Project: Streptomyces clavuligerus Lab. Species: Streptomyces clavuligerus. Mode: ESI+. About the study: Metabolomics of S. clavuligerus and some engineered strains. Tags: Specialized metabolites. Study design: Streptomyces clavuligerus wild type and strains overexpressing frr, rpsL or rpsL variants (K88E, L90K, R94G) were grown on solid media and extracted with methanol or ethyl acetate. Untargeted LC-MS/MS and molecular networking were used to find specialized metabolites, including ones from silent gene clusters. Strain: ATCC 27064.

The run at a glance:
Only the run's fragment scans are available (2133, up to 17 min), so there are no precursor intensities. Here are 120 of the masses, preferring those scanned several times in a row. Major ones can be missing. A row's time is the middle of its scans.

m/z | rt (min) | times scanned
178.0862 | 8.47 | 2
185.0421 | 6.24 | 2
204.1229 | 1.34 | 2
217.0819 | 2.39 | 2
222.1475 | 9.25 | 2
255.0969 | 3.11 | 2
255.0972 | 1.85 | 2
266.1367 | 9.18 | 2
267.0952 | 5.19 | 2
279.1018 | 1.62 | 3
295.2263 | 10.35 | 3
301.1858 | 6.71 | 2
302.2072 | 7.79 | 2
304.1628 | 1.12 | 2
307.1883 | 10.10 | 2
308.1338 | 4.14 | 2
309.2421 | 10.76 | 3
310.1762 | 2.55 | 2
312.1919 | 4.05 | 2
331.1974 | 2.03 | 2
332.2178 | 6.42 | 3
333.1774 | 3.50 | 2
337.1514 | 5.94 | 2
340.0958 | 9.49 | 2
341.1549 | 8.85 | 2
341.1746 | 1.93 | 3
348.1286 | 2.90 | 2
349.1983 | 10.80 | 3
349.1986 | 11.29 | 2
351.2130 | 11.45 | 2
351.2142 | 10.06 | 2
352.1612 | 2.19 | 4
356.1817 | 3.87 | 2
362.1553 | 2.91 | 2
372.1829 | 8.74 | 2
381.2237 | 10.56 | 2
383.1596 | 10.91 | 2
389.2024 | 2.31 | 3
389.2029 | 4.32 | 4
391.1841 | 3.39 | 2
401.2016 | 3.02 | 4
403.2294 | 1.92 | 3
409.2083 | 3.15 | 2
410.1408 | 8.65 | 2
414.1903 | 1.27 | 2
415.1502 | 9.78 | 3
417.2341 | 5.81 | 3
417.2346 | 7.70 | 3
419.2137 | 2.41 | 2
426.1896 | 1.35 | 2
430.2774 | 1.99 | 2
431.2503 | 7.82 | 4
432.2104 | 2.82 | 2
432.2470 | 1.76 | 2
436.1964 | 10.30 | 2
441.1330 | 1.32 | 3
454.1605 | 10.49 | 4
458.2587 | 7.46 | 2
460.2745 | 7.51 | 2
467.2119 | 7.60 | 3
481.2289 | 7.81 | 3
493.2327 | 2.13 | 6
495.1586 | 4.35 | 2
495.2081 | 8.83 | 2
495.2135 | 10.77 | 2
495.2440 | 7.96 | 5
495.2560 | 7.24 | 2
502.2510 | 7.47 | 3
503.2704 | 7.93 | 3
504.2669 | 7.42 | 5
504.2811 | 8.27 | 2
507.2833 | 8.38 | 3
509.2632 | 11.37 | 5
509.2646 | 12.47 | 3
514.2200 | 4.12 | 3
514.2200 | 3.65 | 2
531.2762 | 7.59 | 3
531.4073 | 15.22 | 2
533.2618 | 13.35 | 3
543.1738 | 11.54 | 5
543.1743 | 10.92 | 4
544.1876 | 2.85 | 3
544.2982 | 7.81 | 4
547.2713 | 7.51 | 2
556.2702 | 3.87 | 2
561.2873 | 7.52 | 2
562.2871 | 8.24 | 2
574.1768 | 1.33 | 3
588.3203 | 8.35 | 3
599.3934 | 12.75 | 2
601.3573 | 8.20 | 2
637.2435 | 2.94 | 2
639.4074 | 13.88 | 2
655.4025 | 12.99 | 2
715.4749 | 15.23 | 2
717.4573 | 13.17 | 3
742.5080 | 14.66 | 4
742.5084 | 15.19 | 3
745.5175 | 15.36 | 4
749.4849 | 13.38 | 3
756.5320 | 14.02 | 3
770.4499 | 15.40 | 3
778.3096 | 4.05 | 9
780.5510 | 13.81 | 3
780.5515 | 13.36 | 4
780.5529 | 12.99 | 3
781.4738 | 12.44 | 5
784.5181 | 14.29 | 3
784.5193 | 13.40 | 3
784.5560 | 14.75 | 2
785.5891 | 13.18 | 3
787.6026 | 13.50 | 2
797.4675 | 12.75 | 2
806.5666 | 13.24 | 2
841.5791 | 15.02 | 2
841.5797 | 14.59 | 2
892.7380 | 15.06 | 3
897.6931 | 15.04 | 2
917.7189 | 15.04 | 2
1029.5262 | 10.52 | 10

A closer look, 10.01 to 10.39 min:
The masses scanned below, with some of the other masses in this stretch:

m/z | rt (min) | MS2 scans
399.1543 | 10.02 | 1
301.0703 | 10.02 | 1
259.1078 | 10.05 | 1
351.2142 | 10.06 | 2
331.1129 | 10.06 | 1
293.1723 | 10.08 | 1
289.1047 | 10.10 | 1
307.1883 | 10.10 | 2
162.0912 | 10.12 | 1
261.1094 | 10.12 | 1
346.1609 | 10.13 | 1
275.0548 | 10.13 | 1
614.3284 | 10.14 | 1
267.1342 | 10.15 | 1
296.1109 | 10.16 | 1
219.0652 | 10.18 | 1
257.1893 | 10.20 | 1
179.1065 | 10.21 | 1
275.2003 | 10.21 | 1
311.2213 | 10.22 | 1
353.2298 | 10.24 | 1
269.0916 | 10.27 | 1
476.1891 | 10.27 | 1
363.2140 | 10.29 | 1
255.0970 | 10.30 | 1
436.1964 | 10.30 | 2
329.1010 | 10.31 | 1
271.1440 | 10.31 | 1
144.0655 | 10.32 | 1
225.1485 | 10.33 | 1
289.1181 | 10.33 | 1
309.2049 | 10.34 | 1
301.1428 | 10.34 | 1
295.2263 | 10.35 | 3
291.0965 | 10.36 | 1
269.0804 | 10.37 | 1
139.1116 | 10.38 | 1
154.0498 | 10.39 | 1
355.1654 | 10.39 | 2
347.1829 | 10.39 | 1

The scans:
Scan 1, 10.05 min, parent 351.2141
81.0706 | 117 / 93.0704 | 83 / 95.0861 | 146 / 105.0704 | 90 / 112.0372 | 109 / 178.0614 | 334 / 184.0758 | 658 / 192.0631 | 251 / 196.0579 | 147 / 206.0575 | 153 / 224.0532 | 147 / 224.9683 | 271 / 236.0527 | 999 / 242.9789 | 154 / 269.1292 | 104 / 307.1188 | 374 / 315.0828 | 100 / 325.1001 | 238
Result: By mass alone: 105.0704 C8H9+, 95.0861 C7H11+, 93.0704 C7H9+.

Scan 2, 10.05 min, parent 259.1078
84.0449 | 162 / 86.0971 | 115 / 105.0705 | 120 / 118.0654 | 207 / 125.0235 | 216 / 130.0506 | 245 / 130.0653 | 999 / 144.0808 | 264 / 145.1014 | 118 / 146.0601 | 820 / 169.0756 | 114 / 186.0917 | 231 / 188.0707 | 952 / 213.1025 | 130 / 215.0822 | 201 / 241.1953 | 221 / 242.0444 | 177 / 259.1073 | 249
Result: Ion C14H15N2O3+, likely [M+H]+ of C14H14N2O3; structure open.
Fragment ions:
259.1073 precursor
215.0822 C12H11N2O2+
213.1025 C13H13N2O+
188.0707 C11H10NO2+
186.0917 C12H12NO+
169.0756 C11H9N2+
146.0601 C9H8NO+
145.1014 C11H13+
144.0808 C10H10N+
130.0653 C9H8N+
130.0506 C5H8NO3+
125.0235 C6H5O3+
118.0654 C8H8N+
105.0705 C8H9+
84.0449 C4H6NO+

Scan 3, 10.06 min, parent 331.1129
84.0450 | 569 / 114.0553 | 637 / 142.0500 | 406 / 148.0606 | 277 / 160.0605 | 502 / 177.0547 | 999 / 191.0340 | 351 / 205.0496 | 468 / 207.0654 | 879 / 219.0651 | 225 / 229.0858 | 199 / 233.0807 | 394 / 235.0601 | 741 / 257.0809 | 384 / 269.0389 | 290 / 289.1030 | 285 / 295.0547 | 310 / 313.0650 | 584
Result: Best ion formula, uncertain: C13H19N2O8+. This scan alone may not settle the call.
Fragment ions:
289.1030 C11H17N2O7+
235.0601 C12H11O5+
219.0651 C12H11O4+
207.0654 C11H11O4+
205.0496 C11H9O4+
191.0340 C10H7O4+
177.0547 C10H9O3+
160.0605 C6H10NO4+
148.0606 C5H10NO4+
142.0500 C6H8NO3+
114.0553 C5H8NO2+
84.0450 C4H6NO+

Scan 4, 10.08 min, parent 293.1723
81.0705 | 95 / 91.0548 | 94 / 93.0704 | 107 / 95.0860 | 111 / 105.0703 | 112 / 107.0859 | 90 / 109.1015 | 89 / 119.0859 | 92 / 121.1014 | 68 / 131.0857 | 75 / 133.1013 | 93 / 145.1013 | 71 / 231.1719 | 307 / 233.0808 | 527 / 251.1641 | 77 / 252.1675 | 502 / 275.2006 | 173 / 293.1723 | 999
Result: Best ion formula, uncertain: C15H26NaO4+. This spectrum alone may not be enough to confirm it.
Fragment ions:
293.1723 precursor
251.1641 C15H23O3+
231.1719 C14H24NaO+
145.1013 C11H13+
133.1013 C10H13+
131.0857 C10H11+
121.1014 C9H13+
119.0859 C9H11+
109.1015 C8H13+
107.0859 C8H11+
105.0703 C8H9+
95.0860 C7H11+
93.0704 C7H9+
91.0548 C7H7+
81.0705 C6H9+

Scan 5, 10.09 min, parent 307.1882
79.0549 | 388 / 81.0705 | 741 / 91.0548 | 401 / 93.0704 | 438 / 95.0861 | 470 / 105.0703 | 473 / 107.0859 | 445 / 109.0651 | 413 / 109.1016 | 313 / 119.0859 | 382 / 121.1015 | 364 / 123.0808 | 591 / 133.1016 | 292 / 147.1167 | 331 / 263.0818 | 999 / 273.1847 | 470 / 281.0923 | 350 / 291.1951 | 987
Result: By mass alone: 123.0808 C8H11O+, 121.1015 C9H13+, 109.1016 C8H13+, 109.0651 C7H9O+, 107.0859 C8H11+, 105.0703 C8H9+, 95.0861 C7H11+, 93.0704 C7H9+, 91.0548 C7H7+, 81.0705 C6H9+, 79.0549 C6H7+. Commonly read as 91.0548 (benzyl or tropylium), though other structures fit.

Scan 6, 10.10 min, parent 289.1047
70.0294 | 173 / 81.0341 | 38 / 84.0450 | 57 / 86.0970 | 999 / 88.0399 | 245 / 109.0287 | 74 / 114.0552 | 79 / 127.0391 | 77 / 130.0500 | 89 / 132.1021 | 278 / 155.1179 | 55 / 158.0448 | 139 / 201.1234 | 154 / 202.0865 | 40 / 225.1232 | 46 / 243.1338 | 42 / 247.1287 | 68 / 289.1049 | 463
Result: By mass alone: 158.0448 C6H8NO4+, 155.1179 C8H15N2O+, 132.1021 C6H14NO2+, 130.0500 C5H8NO3+, 127.0391 C6H7O3+, 114.0552 C5H8NO2+, 109.0287 C6H5O2+, 88.0399 C3H6NO2+, 86.0970 C5H12N+, 84.0450 C4H6NO+. Commonly read as 86.0970 (leucine or isoleucine immonium), though other structures fit.

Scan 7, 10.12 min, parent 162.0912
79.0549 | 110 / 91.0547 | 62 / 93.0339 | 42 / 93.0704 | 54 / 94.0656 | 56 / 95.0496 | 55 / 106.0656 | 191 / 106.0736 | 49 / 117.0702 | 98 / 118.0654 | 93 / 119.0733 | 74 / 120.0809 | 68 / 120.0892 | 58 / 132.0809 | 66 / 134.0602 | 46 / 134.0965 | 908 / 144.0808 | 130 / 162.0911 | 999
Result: Composition C10H12NO+; not identified further.
Fragment ions:
162.0911 precursor
144.0808 C10H10N+
134.0965 C9H12N+
134.0602 C8H8NO+
132.0809 C9H10N+
120.0809 C8H10N+
118.0654 C8H8N+
117.0702 C9H9+
106.0656 C7H8N+
95.0496 C6H7O+
94.0656 C6H8N+
93.0704 C7H9+
93.0339 C6H5O+
91.0547 C7H7+
79.0549 C6H7+

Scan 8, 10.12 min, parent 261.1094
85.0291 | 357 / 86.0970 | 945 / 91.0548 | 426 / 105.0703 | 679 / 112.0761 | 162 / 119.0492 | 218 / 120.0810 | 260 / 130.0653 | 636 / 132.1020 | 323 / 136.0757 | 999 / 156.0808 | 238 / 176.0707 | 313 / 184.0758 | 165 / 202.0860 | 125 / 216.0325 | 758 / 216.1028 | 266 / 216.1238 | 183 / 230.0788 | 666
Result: By mass alone: 156.0808 C11H10N+, 136.0757 C8H10NO+, 132.1020 C6H14NO2+, 130.0653 C9H8N+, 120.0810 C8H10N+, 112.0761 C6H10NO+, 105.0703 C8H9+, 91.0548 C7H7+, 86.0970 C5H12N+. Commonly read as 136.0757 (tyrosine immonium), 130.0653 (indole methylene), 120.0810 (phenylalanine immonium), though other structures fit.

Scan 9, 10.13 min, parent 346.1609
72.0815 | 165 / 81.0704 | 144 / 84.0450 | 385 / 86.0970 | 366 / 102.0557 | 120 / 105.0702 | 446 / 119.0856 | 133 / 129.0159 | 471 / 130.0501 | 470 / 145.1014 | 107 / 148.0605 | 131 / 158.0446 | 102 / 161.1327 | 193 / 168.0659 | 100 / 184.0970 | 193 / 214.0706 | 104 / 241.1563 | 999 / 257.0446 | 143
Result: By mass alone: 168.0659 C8H10NO3+, 161.1327 C12H17+, 148.0605 C5H10NO4+, 145.1014 C11H13+, 130.0501 C5H8NO3+, 119.0856 C9H11+, 105.0702 C8H9+, 86.0970 C5H12N+, 84.0450 C4H6NO+, 81.0704 C6H9+. Commonly read as 86.0970 (leucine or isoleucine immonium), 84.0450 (glutamate or glutamine fragment), though other structures fit.

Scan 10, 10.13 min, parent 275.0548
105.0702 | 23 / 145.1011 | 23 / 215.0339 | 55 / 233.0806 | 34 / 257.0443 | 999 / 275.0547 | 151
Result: Best ion formula, uncertain: C14H11O6+.
Fragment ions:
275.0547 precursor
257.0443 C14H9O5+
215.0339 C12H7O4+

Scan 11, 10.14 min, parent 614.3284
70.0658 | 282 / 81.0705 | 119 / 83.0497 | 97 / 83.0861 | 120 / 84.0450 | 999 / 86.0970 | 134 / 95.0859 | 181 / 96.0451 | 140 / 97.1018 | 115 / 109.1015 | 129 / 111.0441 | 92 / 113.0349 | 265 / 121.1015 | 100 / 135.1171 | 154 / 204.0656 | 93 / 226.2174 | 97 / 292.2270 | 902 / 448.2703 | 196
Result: Best ion formula, uncertain: C29H48N3O11+.
Fragment ions:
448.2703 C25H38NO6+
292.2270 C18H30NO2+
226.2174 C14H28NO+
204.0656 C11H10NO3+
135.1171 C10H15+
121.1015 C9H13+
113.0349 C4H5N2O2+
111.0441 C6H7O2+
109.1015 C8H13+
97.1018 C7H13+
96.0451 C5H6NO+
95.0859 C7H11+
86.0970 C5H12N+
84.0450 C4H6NO+
83.0861 C6H11+
83.0497 C5H7O+
81.0705 C6H9+
70.0658 C4H8N+

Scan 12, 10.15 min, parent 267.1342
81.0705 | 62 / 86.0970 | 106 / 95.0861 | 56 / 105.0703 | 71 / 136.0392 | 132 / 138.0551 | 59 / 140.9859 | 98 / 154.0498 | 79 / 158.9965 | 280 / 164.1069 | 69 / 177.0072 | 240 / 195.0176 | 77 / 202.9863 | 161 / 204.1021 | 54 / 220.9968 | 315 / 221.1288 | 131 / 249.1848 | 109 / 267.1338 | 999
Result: Precursor loses CH2O2 to 221.1288. By mass alone: 164.1069 C10H14NO+, 154.0498 C7H8NO3+, 138.0551 C7H8NO2+, 136.0392 C7H6NO2+, 105.0703 C8H9+, 95.0861 C7H11+, 86.0970 C5H12N+, 81.0705 C6H9+. Commonly read as 86.0970 (leucine or isoleucine immonium), though other structures fit.

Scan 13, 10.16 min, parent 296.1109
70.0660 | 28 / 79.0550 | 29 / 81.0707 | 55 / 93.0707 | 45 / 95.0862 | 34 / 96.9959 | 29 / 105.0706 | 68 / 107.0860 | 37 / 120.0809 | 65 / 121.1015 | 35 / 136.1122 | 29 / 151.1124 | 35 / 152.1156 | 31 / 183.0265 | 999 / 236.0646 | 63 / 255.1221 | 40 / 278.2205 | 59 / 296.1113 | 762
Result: By mass alone: 120.0809 C8H10N+. Candidate ion formulas, none certain: C18H18NOS+, score 0.32.

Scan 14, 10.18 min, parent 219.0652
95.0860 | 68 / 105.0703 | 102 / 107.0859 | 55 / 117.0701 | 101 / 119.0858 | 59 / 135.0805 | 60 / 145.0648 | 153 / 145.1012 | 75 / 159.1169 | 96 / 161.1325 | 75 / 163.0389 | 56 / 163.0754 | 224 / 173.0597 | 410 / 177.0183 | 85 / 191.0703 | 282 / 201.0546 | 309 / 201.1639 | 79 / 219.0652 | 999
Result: Ion C12H11O4+, likely [M+H]+ of C12H10O4; structure open.
Fragment ions:
219.0652 precursor
201.0546 C12H9O3+
191.0703 C11H11O3+
177.0183 C9H5O4+
173.0597 C11H9O2+
163.0754 C10H11O2+
163.0389 C9H7O3+
145.0648 C10H9O+
135.0805 C9H11O+
119.0858 C9H11+
117.0701 C9H9+
105.0703 C8H9+
Candidates for C12H10O4 [M+H]+, with the chance of each:
Orthosporinin, CC=Cc1cc2cc(O)cc(O)c2c(=O)o1 (0.11)
not listed (0.89)

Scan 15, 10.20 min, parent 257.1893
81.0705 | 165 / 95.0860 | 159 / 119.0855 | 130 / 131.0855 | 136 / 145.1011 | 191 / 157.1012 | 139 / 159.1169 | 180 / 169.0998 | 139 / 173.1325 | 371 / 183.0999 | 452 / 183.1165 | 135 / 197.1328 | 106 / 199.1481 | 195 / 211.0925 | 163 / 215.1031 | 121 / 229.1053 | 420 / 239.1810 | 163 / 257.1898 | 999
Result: By mass alone: 173.1325 C13H17+, 159.1169 C12H15+, 157.1012 C12H13+, 145.1011 C11H13+, 131.0855 C10H11+, 119.0855 C9H11+, 95.0860 C7H11+, 81.0705 C6H9+.

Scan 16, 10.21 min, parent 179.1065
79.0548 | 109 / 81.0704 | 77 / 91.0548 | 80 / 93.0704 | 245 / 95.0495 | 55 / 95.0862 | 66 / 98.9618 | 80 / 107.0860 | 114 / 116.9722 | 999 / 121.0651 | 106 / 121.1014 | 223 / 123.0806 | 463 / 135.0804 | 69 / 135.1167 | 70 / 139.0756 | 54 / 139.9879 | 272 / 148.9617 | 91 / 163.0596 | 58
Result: Composition C11H15O2+; not identified further. Some main peaks are unassigned, so the spectrum may be mixed.

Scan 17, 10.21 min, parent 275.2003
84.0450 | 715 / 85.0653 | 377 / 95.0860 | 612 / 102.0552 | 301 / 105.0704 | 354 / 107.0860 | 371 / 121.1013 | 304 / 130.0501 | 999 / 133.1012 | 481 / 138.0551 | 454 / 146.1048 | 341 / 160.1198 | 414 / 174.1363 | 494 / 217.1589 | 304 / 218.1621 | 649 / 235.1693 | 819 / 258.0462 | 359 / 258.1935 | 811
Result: Composition C18H27O2+; not identified further. Some main peaks are unassigned, so the spectrum may be mixed.

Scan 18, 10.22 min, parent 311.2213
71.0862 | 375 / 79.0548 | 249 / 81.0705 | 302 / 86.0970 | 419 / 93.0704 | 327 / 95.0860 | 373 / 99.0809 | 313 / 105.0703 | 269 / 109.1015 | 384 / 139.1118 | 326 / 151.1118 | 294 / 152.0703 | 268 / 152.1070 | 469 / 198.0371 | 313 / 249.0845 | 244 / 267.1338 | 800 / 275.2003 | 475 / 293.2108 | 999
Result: Precursor loses H2O to 293.2108, 2 H2O to 275.2003. By mass alone: 151.1118 C10H15O+, 139.1118 C9H15O+, 109.1015 C8H13+, 105.0703 C8H9+, 99.0809 C6H11O+, 95.0860 C7H11+, 93.0704 C7H9+, 86.0970 C5H12N+, 81.0705 C6H9+, 79.0548 C6H7+. Commonly read as 86.0970 (leucine or isoleucine immonium), though other structures fit.

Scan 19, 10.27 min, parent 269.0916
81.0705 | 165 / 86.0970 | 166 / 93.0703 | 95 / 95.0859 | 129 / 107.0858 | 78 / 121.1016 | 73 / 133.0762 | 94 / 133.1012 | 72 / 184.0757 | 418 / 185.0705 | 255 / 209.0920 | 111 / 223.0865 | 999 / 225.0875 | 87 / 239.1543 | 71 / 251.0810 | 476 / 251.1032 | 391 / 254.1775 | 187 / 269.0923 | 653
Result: Precursor loses H2O to 251.0810, CH2O2 to 223.0865. By mass alone: 133.1012 C10H13+, 133.0762 C8H9N2+, 121.1016 C9H13+, 107.0858 C8H11+, 95.0859 C7H11+, 93.0703 C7H9+, 86.0970 C5H12N+, 81.0705 C6H9+.

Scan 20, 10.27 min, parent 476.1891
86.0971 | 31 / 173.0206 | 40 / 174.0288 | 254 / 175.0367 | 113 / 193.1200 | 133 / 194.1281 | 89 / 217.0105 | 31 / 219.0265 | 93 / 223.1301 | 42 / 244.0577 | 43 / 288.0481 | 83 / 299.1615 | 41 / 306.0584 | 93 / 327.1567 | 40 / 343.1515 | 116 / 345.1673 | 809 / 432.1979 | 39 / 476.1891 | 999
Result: Ion C22H31NNaO9+, likely [M+Na]+ of C22H31NO9; structure open.
Fragment ions:
476.1891 precursor
345.1673 C18H26NaO5+
343.1515 C18H24NaO5+
327.1567 C18H24NaO4+
306.0584 C12H13NNaO7+
299.1615 C17H24NaO3+
288.0481 C12H11NNaO6+
244.0577 C11H11NNaO4+
223.1301 C11H20NaO3+
219.0265 C9H8NaO5+
193.1200 C10H18NaO2+
175.0367 C8H8NaO3+
174.0288 C8H7NaO3+•
173.0206 C8H6NaO3+

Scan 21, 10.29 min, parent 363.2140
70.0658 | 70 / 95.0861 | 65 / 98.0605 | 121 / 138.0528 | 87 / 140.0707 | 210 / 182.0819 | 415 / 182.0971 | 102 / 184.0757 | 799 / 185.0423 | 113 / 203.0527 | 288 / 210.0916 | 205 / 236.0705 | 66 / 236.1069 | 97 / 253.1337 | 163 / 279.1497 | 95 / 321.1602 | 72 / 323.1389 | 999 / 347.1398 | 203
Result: By mass alone: 140.0707 C7H10NO2+, 98.0605 C5H8NO+, 95.0861 C7H11+.

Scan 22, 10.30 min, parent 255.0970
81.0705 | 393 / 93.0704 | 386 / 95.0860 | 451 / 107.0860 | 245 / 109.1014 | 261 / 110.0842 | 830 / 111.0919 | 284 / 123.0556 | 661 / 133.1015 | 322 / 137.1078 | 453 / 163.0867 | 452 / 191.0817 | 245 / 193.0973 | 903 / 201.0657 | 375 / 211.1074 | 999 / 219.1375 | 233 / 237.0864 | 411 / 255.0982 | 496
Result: Best ion formula, uncertain: C11H15N2O5+.
Fragment ions:
255.0982 precursor
211.1074 C10H15N2O3+
201.0657 C11H9N2O2+
193.0973 C10H13N2O2+
191.0817 C10H11N2O2+
163.0867 C9H11N2O+
137.1078 C8H13N2+
133.1015 C10H13+
123.0556 C6H7N2O+
111.0919 C6H11N2+
109.1014 C8H13+
107.0860 C8H11+
95.0860 C7H11+
93.0704 C7H9+
81.0705 C6H9+

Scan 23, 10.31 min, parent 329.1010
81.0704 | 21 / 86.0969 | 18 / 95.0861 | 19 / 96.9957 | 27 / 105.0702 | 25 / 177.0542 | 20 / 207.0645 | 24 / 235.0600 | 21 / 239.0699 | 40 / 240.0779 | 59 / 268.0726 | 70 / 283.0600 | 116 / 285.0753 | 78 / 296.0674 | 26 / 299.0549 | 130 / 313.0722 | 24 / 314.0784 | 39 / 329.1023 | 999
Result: Precursor loses C2H6O to 283.0600. By mass alone: 105.0702 C8H9+, 95.0861 C7H11+, 86.0969 C5H12N+, 81.0704 C6H9+.

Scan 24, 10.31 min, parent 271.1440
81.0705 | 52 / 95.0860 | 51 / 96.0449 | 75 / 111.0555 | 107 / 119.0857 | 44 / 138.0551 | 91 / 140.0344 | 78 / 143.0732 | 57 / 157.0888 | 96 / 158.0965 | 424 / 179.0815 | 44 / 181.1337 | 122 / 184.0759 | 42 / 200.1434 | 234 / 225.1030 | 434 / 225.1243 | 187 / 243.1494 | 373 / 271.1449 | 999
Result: Ion C16H19N2O2+, likely [M+H]+ of C16H18N2O2; structure open.
Fragment ions:
271.1449 precursor
243.1494 C15H19N2O+
225.1030 C14H13N2O+
200.1434 C14H18N+
184.0759 C12H10NO+
179.0815 C9H11N2O2+
158.0965 C11H12N+
157.0888 C11H11N+•
143.0732 C10H9N+•
138.0551 C7H8NO2+
119.0857 C9H11+
111.0555 C5H7N2O+
96.0449 C5H6NO+
95.0860 C7H11+
81.0705 C6H9+

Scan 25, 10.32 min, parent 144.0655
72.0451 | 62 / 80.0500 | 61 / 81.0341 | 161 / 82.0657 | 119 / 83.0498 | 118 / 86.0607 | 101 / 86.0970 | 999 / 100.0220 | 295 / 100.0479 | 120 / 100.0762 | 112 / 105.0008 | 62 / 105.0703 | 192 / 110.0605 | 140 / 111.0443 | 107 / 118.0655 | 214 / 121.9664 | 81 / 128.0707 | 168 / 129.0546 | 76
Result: Composition C6H10NO3+; not identified further. Some main peaks are unassigned, so the spectrum may be mixed.

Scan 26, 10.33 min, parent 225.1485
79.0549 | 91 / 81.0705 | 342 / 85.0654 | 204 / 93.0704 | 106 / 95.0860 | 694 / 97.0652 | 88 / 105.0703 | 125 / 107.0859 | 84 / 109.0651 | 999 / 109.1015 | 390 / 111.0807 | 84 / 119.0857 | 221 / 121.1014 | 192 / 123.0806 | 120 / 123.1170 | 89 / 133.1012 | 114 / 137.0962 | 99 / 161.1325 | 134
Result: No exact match. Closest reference: Dodecanedioic acid, O=C(O)CCCCCCCCCCC(=O)O ([M+H-H2O]+ 213.1485), shifted by +12.0000 (+C). That gives C13H21O3+. Treat the relationship as a lead only.
Fragment ions:
161.1325 C12H17+
137.0962 C9H13O+
133.1012 C10H13+
123.1170 C9H15+
123.0806 C8H11O+
121.1014 C9H13+
119.0857 C9H11+
111.0807 C7H11O+
109.1015 C8H13+
109.0651 C7H9O+
107.0859 C8H11+
105.0703 C8H9+
97.0652 C6H9O+
95.0860 C7H11+
93.0704 C7H9+
85.0654 C5H9O+
81.0705 C6H9+
79.0549 C6H7+

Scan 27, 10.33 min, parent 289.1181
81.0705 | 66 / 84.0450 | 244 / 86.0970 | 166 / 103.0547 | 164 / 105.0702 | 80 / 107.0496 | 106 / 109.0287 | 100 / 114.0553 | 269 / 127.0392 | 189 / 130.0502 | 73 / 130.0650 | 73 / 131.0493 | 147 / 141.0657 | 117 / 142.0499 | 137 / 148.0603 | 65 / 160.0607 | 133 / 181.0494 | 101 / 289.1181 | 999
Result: Ion C15H17N2O4+, likely [M+H]+ of C15H16N2O4; structure open.
Fragment ions:
289.1181 precursor
181.0494 C9H9O4+
160.0607 C6H10NO4+
148.0603 C5H10NO4+
142.0499 C6H8NO3+
141.0657 C6H9N2O2+
131.0493 C9H7O+
130.0650 C9H8N+
130.0502 C5H8NO3+
127.0392 C6H7O3+
114.0553 C5H8NO2+
109.0287 C6H5O2+
107.0496 C7H7O+
105.0702 C8H9+
103.0547 C8H7+
86.0970 C5H12N+
84.0450 C4H6NO+
81.0705 C6H9+

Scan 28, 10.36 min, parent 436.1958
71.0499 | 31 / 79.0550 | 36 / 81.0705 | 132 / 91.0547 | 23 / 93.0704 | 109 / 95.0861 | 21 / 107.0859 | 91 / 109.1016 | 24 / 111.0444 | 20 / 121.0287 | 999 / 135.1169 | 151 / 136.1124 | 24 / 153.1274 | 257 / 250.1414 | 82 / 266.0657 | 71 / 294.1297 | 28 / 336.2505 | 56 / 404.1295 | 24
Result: Composition C22H30NO8+; not identified further. Class: Carboxylic acids and derivatives.
Fragment ions:
266.0657 C12H12NO6+
153.1274 C10H17O+
135.1169 C10H15+
121.0287 C7H5O2+
107.0859 C8H11+
93.0704 C7H9+
81.0705 C6H9+

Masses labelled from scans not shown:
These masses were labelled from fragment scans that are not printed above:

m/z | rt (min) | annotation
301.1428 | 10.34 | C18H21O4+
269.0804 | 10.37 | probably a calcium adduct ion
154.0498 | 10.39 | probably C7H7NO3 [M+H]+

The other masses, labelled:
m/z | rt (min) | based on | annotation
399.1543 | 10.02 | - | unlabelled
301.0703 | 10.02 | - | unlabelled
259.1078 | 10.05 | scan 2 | probably C14H14N2O3 [M+H]+
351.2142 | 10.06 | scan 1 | unlabelled
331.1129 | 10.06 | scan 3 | tentatively C13H19N2O8+
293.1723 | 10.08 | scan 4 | tentatively C15H26NaO4+
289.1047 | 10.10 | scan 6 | unlabelled
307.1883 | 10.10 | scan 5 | unlabelled
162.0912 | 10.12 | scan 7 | C10H12NO+
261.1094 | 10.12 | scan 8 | unlabelled
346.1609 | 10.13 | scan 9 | unlabelled
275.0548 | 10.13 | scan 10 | tentatively C14H11O6+
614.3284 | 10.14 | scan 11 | tentatively C29H48N3O11+
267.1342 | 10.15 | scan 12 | unlabelled
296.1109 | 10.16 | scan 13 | unlabelled
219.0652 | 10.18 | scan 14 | probably C12H10O4 [M+H]+
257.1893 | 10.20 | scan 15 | unlabelled
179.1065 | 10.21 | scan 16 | probably C11H15O2+ (the spectrum may be mixed)
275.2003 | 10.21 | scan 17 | probably C18H27O2+ (the spectrum may be mixed)
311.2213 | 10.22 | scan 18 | unlabelled
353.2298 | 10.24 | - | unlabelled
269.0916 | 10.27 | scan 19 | unlabelled
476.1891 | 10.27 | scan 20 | probably C22H31NO9 [M+Na]+
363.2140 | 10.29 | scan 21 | unlabelled
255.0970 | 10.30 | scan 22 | tentatively C11H15N2O5+
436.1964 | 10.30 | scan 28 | C22H30NO8+
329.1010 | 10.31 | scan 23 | unlabelled
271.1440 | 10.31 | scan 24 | probably C16H18N2O2 [M+H]+
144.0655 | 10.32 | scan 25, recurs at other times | probably C6H10NO3+ (the spectrum may be mixed) (perhaps background, or a peak's tail)
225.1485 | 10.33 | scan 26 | C13H21O3+
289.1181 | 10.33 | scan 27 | probably C15H16N2O4 [M+H]+
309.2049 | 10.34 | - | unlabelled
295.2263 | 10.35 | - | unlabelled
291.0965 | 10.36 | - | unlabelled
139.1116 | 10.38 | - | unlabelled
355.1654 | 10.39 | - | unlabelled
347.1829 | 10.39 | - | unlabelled